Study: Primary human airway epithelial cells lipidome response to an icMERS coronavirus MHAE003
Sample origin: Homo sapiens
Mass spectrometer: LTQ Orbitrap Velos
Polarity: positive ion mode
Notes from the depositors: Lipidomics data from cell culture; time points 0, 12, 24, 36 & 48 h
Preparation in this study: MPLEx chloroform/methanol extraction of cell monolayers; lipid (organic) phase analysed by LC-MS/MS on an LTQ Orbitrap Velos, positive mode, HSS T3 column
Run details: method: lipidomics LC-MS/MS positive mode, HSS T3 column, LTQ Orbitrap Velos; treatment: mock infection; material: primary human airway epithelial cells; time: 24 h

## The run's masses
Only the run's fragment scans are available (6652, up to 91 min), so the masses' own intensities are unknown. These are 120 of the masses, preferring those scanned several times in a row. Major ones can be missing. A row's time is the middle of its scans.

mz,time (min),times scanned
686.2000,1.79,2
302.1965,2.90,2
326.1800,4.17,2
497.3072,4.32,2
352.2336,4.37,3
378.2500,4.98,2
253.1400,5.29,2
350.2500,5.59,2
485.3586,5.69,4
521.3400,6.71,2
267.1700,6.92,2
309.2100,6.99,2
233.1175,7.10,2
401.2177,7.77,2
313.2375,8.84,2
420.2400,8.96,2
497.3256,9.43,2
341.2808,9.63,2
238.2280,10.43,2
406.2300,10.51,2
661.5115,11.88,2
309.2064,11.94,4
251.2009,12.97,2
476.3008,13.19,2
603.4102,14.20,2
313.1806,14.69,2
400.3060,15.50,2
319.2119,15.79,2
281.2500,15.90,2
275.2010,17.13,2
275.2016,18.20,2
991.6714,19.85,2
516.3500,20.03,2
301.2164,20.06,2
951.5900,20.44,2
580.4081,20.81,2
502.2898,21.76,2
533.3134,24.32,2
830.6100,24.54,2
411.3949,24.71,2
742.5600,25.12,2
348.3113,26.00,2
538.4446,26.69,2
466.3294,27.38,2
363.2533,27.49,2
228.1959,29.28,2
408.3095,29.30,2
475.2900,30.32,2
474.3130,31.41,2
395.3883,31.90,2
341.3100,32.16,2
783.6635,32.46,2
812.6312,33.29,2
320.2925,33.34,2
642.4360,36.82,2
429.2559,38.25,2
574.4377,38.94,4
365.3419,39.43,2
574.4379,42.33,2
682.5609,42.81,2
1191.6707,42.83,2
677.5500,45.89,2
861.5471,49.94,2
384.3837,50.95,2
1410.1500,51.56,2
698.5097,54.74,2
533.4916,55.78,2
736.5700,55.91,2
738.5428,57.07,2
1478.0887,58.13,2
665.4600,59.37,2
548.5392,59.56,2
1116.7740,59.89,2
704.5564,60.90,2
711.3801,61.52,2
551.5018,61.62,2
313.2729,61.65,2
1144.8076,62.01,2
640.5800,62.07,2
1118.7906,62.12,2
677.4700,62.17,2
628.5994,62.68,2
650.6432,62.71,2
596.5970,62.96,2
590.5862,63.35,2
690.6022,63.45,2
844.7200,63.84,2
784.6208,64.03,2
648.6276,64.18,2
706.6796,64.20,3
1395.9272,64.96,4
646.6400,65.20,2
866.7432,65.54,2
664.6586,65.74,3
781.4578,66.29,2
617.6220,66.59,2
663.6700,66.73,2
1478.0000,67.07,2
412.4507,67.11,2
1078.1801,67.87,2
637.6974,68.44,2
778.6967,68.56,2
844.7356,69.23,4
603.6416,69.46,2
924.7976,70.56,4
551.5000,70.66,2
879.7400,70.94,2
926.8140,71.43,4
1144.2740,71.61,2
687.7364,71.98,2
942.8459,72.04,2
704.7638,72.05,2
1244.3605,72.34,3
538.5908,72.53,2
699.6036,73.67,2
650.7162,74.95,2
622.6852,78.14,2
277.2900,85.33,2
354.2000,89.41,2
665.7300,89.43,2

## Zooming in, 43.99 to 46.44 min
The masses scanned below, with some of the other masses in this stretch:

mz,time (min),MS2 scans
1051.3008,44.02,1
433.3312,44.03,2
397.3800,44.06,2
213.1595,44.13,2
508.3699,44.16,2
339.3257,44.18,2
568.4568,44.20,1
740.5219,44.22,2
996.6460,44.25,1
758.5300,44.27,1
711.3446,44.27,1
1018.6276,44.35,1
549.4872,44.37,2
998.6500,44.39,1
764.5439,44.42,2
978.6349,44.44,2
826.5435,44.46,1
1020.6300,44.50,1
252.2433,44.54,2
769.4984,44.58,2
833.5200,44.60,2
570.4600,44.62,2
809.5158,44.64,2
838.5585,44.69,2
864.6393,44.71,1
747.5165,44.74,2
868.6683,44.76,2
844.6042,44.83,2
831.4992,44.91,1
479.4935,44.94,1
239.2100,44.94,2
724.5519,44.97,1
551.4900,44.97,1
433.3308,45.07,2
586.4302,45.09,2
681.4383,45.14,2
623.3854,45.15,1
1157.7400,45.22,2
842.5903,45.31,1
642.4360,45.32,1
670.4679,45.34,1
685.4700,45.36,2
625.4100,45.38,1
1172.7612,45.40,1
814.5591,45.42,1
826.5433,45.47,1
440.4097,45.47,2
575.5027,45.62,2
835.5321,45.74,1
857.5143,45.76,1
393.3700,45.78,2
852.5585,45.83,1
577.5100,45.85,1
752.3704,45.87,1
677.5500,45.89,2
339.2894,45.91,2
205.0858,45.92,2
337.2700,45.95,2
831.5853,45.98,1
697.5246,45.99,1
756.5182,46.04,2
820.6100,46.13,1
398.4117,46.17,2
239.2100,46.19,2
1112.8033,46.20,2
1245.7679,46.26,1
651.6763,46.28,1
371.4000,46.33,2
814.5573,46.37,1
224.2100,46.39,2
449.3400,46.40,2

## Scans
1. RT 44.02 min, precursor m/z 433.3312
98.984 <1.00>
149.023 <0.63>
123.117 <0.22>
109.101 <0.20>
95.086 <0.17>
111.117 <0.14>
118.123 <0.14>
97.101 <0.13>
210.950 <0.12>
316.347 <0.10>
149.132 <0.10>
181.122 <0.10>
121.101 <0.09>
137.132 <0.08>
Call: Best ion formula, uncertain: C27H45O4+. A better scan would help confirm this. Estimated probability 0.81.
Annotated peaks:
  m/z 95.086 C7H11+
  m/z 97.101 C7H13+
  m/z 109.101 C8H13+
  m/z 111.117 C8H15+
  m/z 121.101 C9H13+
  m/z 123.117 C9H15+
  m/z 137.132 C10H17+
  m/z 149.023 C8H5O3+
  m/z 149.132 C11H17+
  m/z 181.122 C11H17O2+

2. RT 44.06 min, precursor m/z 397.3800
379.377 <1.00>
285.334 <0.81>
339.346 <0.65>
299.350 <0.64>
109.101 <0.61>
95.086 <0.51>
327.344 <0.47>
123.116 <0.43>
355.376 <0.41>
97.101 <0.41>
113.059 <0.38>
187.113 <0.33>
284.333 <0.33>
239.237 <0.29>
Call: Fragments with one fitting formula: 123.116 C9H15+, 109.101 C8H13+, 97.101 C7H13+, 95.086 C7H11+.

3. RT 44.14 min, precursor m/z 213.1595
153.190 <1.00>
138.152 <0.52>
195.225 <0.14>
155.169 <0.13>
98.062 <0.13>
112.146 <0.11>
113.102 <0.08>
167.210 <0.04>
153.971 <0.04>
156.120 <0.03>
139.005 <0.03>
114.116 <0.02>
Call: The ion is C11H21N2O2+. A better scan would help confirm this. Much of the strong signal is not assigned to this ion.

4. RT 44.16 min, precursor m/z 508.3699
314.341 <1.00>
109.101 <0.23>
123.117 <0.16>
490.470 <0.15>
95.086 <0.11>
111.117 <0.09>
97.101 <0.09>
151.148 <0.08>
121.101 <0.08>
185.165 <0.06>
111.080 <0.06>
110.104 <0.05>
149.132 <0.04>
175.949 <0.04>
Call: Fragments with one fitting formula: 151.148 C11H19+, 123.117 C9H15+, 121.101 C9H13+, 111.117 C8H15+, 109.101 C8H13+, 97.101 C7H13+, 95.086 C7H11+.

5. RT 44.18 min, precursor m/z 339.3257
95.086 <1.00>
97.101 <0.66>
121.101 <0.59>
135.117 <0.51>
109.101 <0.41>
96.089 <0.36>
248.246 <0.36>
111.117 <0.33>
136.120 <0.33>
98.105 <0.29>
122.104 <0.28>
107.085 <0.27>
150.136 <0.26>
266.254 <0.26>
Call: Best ion formula, uncertain: C22H43O2+. A better scan would help confirm this. Estimated probability 0.75.
Annotated peaks:
  m/z 95.086 C7H11+
  m/z 97.101 C7H13+
  m/z 107.085 C8H11+
  m/z 109.101 C8H13+
  m/z 111.117 C8H15+
  m/z 121.101 C9H13+
  m/z 135.117 C10H15+

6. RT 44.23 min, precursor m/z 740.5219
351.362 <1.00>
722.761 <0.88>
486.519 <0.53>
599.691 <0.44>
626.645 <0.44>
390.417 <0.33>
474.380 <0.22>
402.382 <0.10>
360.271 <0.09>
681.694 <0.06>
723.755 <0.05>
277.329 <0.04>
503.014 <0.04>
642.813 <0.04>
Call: Tentatively the lipid PE 36:4 (C41H74NO8P, [M+H]+). Much of the strong signal is not assigned to this ion.

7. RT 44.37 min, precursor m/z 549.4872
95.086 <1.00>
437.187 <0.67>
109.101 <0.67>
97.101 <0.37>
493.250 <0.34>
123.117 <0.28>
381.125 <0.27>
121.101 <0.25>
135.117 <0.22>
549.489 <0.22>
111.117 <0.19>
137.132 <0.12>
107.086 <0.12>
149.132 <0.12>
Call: Best ion formula, uncertain: C35H65O4+.
Annotated peaks:
  m/z 95.086 C7H11+
  m/z 97.101 C7H13+
  m/z 107.086 C8H11+
  m/z 109.101 C8H13+
  m/z 111.117 C8H15+
  m/z 121.101 C9H13+
  m/z 123.117 C9H15+
  m/z 135.117 C10H15+
  m/z 137.132 C10H17+
  m/z 149.132 C11H17+
  m/z 549.489 C35H65O4+ (precursor)

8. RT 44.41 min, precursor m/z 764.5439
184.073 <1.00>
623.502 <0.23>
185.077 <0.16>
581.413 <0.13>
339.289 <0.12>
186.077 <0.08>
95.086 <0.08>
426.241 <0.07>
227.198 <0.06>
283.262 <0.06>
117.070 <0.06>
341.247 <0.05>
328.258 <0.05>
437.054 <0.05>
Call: Best ion formula, uncertain: C40H79NO10P+. A better scan would help confirm this. Estimated probability 0.70.
Annotated peaks:
  m/z 95.086 C7H11+
  m/z 117.070 C9H9+
  m/z 184.073 C5H15NO4P+
  m/z 283.262 C18H35O2+
  m/z 339.289 C21H39O3+
  m/z 623.502 C34H72O7P+

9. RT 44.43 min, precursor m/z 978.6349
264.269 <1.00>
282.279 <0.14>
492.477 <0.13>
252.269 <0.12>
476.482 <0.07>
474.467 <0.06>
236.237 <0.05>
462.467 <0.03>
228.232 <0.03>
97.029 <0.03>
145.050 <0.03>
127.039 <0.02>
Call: C50H92NO17+; most likely C50H93NO18 as [M+H-H2O]+. No structure assigned. Estimated probability 0.99. Likely class: Sphingolipids.
Ranked candidates for C50H93NO18 [M+H-H2O]+:
  CCCCCCCCCCCCCC=CC(O)C(COC1OC(CO)C(OC2OC(CO)C(OC3OC(CO)C(O)C(O)C3O)C(O)C2O)C(O)C1O)NC(=O)CCCCCCCCCCCCC 24%
  iGb3Cer d18:1/14:0, CCCCCCCCCCCCCC=CC(O)C(COC1OC(CO)C(OC2OC(CO)C(O)C(OC3OC(CO)C(O)C(O)C3O)C2O)C(O)C1O)NC(=O)CCCCCCCCCCCCC 14%
  other 62%
Annotated peaks:
  m/z 236.237 C16H30N+
  m/z 252.269 C17H34N+
  m/z 264.269 C18H34N+
  m/z 282.279 C18H36NO+
  m/z 474.467 C32H60NO+
  m/z 476.482 C32H62NO+
  m/z 492.477 C32H62NO2+

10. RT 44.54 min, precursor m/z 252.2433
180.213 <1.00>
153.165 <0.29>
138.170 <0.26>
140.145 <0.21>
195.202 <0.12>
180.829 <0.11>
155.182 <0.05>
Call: The ion is C15H30N3+. A better scan would help confirm this. Much of the strong signal is not assigned to this ion.

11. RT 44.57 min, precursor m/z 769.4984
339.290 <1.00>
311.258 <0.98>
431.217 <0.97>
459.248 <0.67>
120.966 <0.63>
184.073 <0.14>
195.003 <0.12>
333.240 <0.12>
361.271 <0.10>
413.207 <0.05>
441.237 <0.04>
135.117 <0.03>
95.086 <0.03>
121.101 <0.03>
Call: Best ion formula, uncertain: C40H75NaO10P+. Estimated probability 0.69. Likely class: Glycerophospholipids.
Annotated peaks:
  m/z 195.003 C3H9NaO6P+
  m/z 333.240 C19H34NaO3+

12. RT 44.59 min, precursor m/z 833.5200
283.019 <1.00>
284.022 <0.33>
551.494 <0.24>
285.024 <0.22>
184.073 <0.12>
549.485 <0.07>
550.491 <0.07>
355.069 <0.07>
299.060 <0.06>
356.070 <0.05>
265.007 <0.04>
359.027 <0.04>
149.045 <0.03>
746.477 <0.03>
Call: Best ion formula, uncertain: C41H79NaO13P+. Estimated probability 0.54. Likely class: Glycerophospholipids.
Annotated peaks:
  m/z 283.019 C6H13NaO9P+

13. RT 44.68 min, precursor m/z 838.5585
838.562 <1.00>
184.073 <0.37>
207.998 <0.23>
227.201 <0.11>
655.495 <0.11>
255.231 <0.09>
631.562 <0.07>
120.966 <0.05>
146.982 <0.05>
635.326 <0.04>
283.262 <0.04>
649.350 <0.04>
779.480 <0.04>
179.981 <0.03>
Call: Best ion formula, uncertain: C44H82NNaO10P+. Another ion of the same compound would help confirm this. Estimated probability 0.65.
Annotated peaks:
  m/z 146.982 C2H5NaO4P+
  m/z 179.981 C5H4NNaO3P+
  m/z 207.998 C3H8NNaO6P+
  m/z 227.201 C14H27O2+
  m/z 255.231 C16H31O2+
  m/z 283.262 C18H35O2+
  m/z 779.480 C41H73NaO10P+ (loss of C3H9N)
  m/z 838.562 C44H82NNaO10P+ (precursor)

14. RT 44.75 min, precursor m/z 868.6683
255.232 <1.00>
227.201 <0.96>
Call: C46H94NO13+; most likely C46H90O13 as [M+NH4]+. No structure assigned. Estimated probability 0.93. Likely class: Glycerolipids.
Ranked candidates for C46H90O13 [M+NH4]+:
  CCCCCCCCCCCCCC(=O)OCCOCCOCCOCCOCCOCCOCCOCCOCCOCCOC(=O)CCCCCCCCCCC (in silico) 22%
  other 78%
Annotated peaks:
  m/z 227.201 C14H27O2+
  m/z 255.232 C16H31O2+

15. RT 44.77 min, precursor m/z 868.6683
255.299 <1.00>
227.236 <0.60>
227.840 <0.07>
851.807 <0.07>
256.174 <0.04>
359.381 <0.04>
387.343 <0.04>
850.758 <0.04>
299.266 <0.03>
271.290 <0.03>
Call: The ion is C46H94NO13+. A better scan would help confirm this. Much of the strong signal is not assigned to this ion.

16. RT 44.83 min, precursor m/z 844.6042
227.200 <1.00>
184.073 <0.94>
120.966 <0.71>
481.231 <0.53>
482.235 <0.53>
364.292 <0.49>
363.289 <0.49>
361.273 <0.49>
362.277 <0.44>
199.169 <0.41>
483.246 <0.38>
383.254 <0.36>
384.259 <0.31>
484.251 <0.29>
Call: Tentatively the lipid PS 40:2 (C46H86NO10P, [M+H]+). Estimated probability 0.58.
Annotated peaks:
  m/z 184.073 C5H15NO4P+
  m/z 199.169 C12H23O2+
  m/z 227.200 C14H27O2+
  m/z 361.273 C23H37O3+
  m/z 363.289 C23H39O3+
  m/z 383.254 C18H40O6P+

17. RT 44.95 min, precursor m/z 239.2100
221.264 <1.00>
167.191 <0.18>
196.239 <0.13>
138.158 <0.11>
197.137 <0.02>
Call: The ion is C14H27N2O+. A better scan would help confirm this. Much of the strong signal is not assigned to this ion.

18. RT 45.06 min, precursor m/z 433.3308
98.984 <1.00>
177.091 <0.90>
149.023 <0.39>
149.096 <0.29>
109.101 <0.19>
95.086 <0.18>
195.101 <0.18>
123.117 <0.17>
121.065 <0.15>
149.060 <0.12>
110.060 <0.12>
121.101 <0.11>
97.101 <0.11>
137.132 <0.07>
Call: Best ion formula, uncertain: C27H45O4+. A better scan would help confirm this. Estimated probability 0.74.
Annotated peaks:
  m/z 95.086 C7H11+
  m/z 97.101 C7H13+
  m/z 109.101 C8H13+
  m/z 121.065 C8H9O+
  m/z 121.101 C9H13+
  m/z 123.117 C9H15+
  m/z 137.132 C10H17+
  m/z 149.023 C8H5O3+
  m/z 149.060 C9H9O2+
  m/z 149.096 C10H13O+
  m/z 177.091 C11H13O2+
  m/z 195.101 C11H15O3+

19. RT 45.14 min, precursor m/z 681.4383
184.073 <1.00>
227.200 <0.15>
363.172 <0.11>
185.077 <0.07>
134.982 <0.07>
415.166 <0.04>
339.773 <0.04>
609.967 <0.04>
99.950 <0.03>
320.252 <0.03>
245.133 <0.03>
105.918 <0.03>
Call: Ranked ion formulas (unconfirmed): C31H68N2NaO8P2+, score 0.09.

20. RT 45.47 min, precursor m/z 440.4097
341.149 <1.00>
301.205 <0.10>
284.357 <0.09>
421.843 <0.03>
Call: The ion is C27H54NO3+. A better scan would help confirm this.

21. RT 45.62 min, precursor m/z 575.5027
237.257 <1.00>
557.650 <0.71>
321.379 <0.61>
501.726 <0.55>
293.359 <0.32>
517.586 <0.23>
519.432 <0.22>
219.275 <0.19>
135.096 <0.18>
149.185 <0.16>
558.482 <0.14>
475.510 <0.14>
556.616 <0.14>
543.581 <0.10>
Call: Best ion formula, uncertain: C37H67O4+.

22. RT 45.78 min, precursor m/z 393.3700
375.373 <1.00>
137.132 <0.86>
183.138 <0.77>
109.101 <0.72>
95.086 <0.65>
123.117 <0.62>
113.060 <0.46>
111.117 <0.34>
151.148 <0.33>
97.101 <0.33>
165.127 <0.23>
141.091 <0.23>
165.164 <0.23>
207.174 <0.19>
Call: Best ion formula, uncertain: C26H49O2+. A better scan would help confirm this. Estimated probability 0.68.
Annotated peaks:
  m/z 95.086 C7H11+
  m/z 97.101 C7H13+
  m/z 109.101 C8H13+
  m/z 111.117 C8H15+
  m/z 113.060 C6H9O2+
  m/z 123.117 C9H15+
  m/z 137.132 C10H17+
  m/z 141.091 C8H13O2+
  m/z 151.148 C11H19+
  m/z 165.127 C11H17O+
  m/z 165.164 C12H21+
  m/z 183.138 C11H19O2+
  m/z 207.174 C14H23O+

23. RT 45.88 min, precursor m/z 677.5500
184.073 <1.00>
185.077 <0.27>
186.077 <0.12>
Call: Best ion formula, uncertain: C37H76N2O6P+. The selected precursor is its M+2 isotope peak. Estimated probability 0.61.

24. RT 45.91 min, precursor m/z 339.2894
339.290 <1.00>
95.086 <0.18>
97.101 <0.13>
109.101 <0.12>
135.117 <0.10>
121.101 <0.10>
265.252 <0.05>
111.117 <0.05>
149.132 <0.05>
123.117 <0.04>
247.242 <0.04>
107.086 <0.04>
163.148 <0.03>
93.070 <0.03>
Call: C21H39O3+; most likely C21H40O4 as [M+H-H2O]+. No structure assigned. Estimated probability 0.84.
Annotated peaks:
  m/z 93.070 C7H9+
  m/z 95.086 C7H11+
  m/z 97.101 C7H13+
  m/z 107.086 C8H11+
  m/z 109.101 C8H13+
  m/z 111.117 C8H15+
  m/z 121.101 C9H13+
  m/z 123.117 C9H15+
  m/z 135.117 C10H15+
  m/z 149.132 C11H17+
  m/z 163.148 C12H19+
  m/z 247.242 C18H31+ (loss of C3H8O3)
  m/z 265.252 C18H33O+ (loss of C3H6O2)
  m/z 339.290 C21H39O3+ (precursor)

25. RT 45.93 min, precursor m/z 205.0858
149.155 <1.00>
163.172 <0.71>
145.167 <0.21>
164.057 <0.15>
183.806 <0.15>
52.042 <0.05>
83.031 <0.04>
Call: Best ion formula, uncertain: C12H13O3+. A better scan would help confirm this. Much of the strong signal is not assigned to this ion.

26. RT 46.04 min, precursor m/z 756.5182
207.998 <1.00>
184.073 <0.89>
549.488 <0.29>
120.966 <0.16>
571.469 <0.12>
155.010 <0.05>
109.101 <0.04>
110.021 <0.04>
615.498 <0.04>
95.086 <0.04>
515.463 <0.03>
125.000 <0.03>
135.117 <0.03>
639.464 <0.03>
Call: Ranked ion formulas (unconfirmed): C41H75NO9P+, score 0.25.

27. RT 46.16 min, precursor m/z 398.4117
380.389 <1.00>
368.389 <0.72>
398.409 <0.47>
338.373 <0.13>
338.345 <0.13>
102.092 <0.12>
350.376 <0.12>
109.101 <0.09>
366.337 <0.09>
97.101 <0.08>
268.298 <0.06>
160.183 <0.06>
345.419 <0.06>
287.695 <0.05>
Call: Fragments with one fitting formula: 109.101 C8H13+, 97.101 C7H13+.

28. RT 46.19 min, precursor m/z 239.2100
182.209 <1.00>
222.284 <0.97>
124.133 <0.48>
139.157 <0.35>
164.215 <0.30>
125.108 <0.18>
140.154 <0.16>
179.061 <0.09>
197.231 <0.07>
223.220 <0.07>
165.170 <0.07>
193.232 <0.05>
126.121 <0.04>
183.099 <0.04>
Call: The ion is C14H27N2O+. A better scan would help confirm this. Much of the strong signal is not assigned to this ion.

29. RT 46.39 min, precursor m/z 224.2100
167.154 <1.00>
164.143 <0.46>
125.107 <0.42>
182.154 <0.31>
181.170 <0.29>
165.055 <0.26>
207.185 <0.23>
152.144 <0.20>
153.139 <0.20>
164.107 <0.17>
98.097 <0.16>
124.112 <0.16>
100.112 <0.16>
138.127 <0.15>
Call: Best ion formula, uncertain: C13H26N3+. The call may need more than this one scan. Estimated probability 0.79.
Annotated peaks:
  m/z 98.097 C6H12N+
  m/z 100.112 C6H14N+
  m/z 124.112 C8H14N+
  m/z 125.107 C7H13N2+ (loss of C6H13N)
  m/z 138.127 C9H16N+ (loss of C4H10N2)
  m/z 152.144 C10H18N+ (loss of C3H8N2)
  m/z 153.139 C9H17N2+ (loss of C4H9N)
  m/z 164.143 C11H18N+ (loss of C2H8N2)
  m/z 167.154 C10H19N2+ (loss of C3H7N)
  m/z 181.170 C11H21N2+ (loss of C2H5N)
  m/z 207.185 C13H23N2+ (loss of NH3)

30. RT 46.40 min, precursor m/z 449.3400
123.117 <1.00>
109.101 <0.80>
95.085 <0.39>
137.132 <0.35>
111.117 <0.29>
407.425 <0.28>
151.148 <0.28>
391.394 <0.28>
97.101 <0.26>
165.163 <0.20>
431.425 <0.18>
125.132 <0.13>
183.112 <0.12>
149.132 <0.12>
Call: Ranked ion formulas (unconfirmed): C31H45O2+, score 0.29. Fragments with one fitting formula: 165.163 C12H21+, 151.148 C11H19+, 149.132 C11H17+, 137.132 C10H17+, 125.132 C9H17+, 123.117 C9H15+, 111.117 C8H15+, 109.101 C8H13+, 97.101 C7H13+, 95.085 C7H11+.

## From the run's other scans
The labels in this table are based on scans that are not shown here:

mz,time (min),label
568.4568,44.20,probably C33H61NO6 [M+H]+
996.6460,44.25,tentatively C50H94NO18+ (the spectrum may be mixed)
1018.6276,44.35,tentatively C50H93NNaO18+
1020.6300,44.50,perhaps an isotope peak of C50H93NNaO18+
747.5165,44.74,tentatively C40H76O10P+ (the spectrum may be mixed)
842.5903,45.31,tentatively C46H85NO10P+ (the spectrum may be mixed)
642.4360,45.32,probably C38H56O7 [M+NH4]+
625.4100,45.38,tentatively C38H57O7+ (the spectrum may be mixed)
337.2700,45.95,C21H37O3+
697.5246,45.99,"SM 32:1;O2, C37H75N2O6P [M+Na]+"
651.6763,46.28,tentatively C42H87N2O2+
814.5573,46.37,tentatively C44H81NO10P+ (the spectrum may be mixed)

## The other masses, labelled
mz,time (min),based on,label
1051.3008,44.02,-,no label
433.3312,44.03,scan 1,tentatively C27H45O4+
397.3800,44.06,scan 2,no label
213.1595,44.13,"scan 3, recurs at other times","probably C11H21N2O2+ (the spectrum may be mixed) (perhaps background, or a peak's tail)"
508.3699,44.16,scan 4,no label
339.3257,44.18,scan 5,tentatively C22H43O2+
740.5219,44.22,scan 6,"tentatively PE 36:4, C41H74NO8P [M+H]+ (the spectrum may be mixed)"
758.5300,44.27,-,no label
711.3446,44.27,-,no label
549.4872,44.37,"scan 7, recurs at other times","tentatively C35H65O4+ (perhaps background, or a peak's tail)"
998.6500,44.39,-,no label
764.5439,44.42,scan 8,tentatively C40H79NO10P+
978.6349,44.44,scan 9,probably C50H93NO18 [M+H-H2O]+
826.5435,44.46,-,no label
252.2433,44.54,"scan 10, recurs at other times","probably C15H30N3+ (the spectrum may be mixed) (perhaps background, or a peak's tail)"
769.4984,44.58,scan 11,tentatively C40H75NaO10P+
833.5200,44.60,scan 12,tentatively C41H79NaO13P+
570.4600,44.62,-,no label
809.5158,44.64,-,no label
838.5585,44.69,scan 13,tentatively C44H82NNaO10P+
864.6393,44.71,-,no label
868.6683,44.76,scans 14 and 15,probably C46H90O13 [M+NH4]+
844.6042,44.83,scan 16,"tentatively PS 40:2, C46H86NO10P [M+H]+"
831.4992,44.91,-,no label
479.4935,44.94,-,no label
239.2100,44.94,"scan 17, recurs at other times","probably C14H27N2O+ (the spectrum may be mixed) (perhaps background, or a peak's tail)"
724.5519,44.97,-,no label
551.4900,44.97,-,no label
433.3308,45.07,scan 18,tentatively C27H45O4+
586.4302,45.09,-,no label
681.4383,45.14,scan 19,no label
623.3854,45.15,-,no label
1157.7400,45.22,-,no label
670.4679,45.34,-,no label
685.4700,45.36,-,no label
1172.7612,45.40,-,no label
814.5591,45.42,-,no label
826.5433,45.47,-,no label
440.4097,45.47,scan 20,probably C27H54NO3+
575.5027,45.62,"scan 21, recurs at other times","tentatively C37H67O4+ (perhaps background, or a peak's tail)"
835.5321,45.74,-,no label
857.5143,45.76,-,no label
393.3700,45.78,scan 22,tentatively C26H49O2+
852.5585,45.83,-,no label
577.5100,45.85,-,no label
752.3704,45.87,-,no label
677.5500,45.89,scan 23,perhaps an isotope peak of C37H76N2O6P+
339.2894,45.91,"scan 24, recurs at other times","probably C21H40O4 [M+H-H2O]+ (perhaps background, or a peak's tail)"
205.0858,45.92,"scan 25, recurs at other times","tentatively C12H13O3+ (the spectrum may be mixed) (perhaps background, or a peak's tail)"
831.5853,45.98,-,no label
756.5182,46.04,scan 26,no label
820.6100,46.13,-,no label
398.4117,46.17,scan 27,no label
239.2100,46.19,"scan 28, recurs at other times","probably C14H27N2O+ (the spectrum may be mixed) (perhaps background, or a peak's tail)"
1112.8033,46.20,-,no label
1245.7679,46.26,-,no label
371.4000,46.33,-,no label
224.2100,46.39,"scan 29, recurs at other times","tentatively C13H26N3+ (perhaps background, or a peak's tail)"
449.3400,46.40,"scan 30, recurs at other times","no label (perhaps background, or a peak's tail)"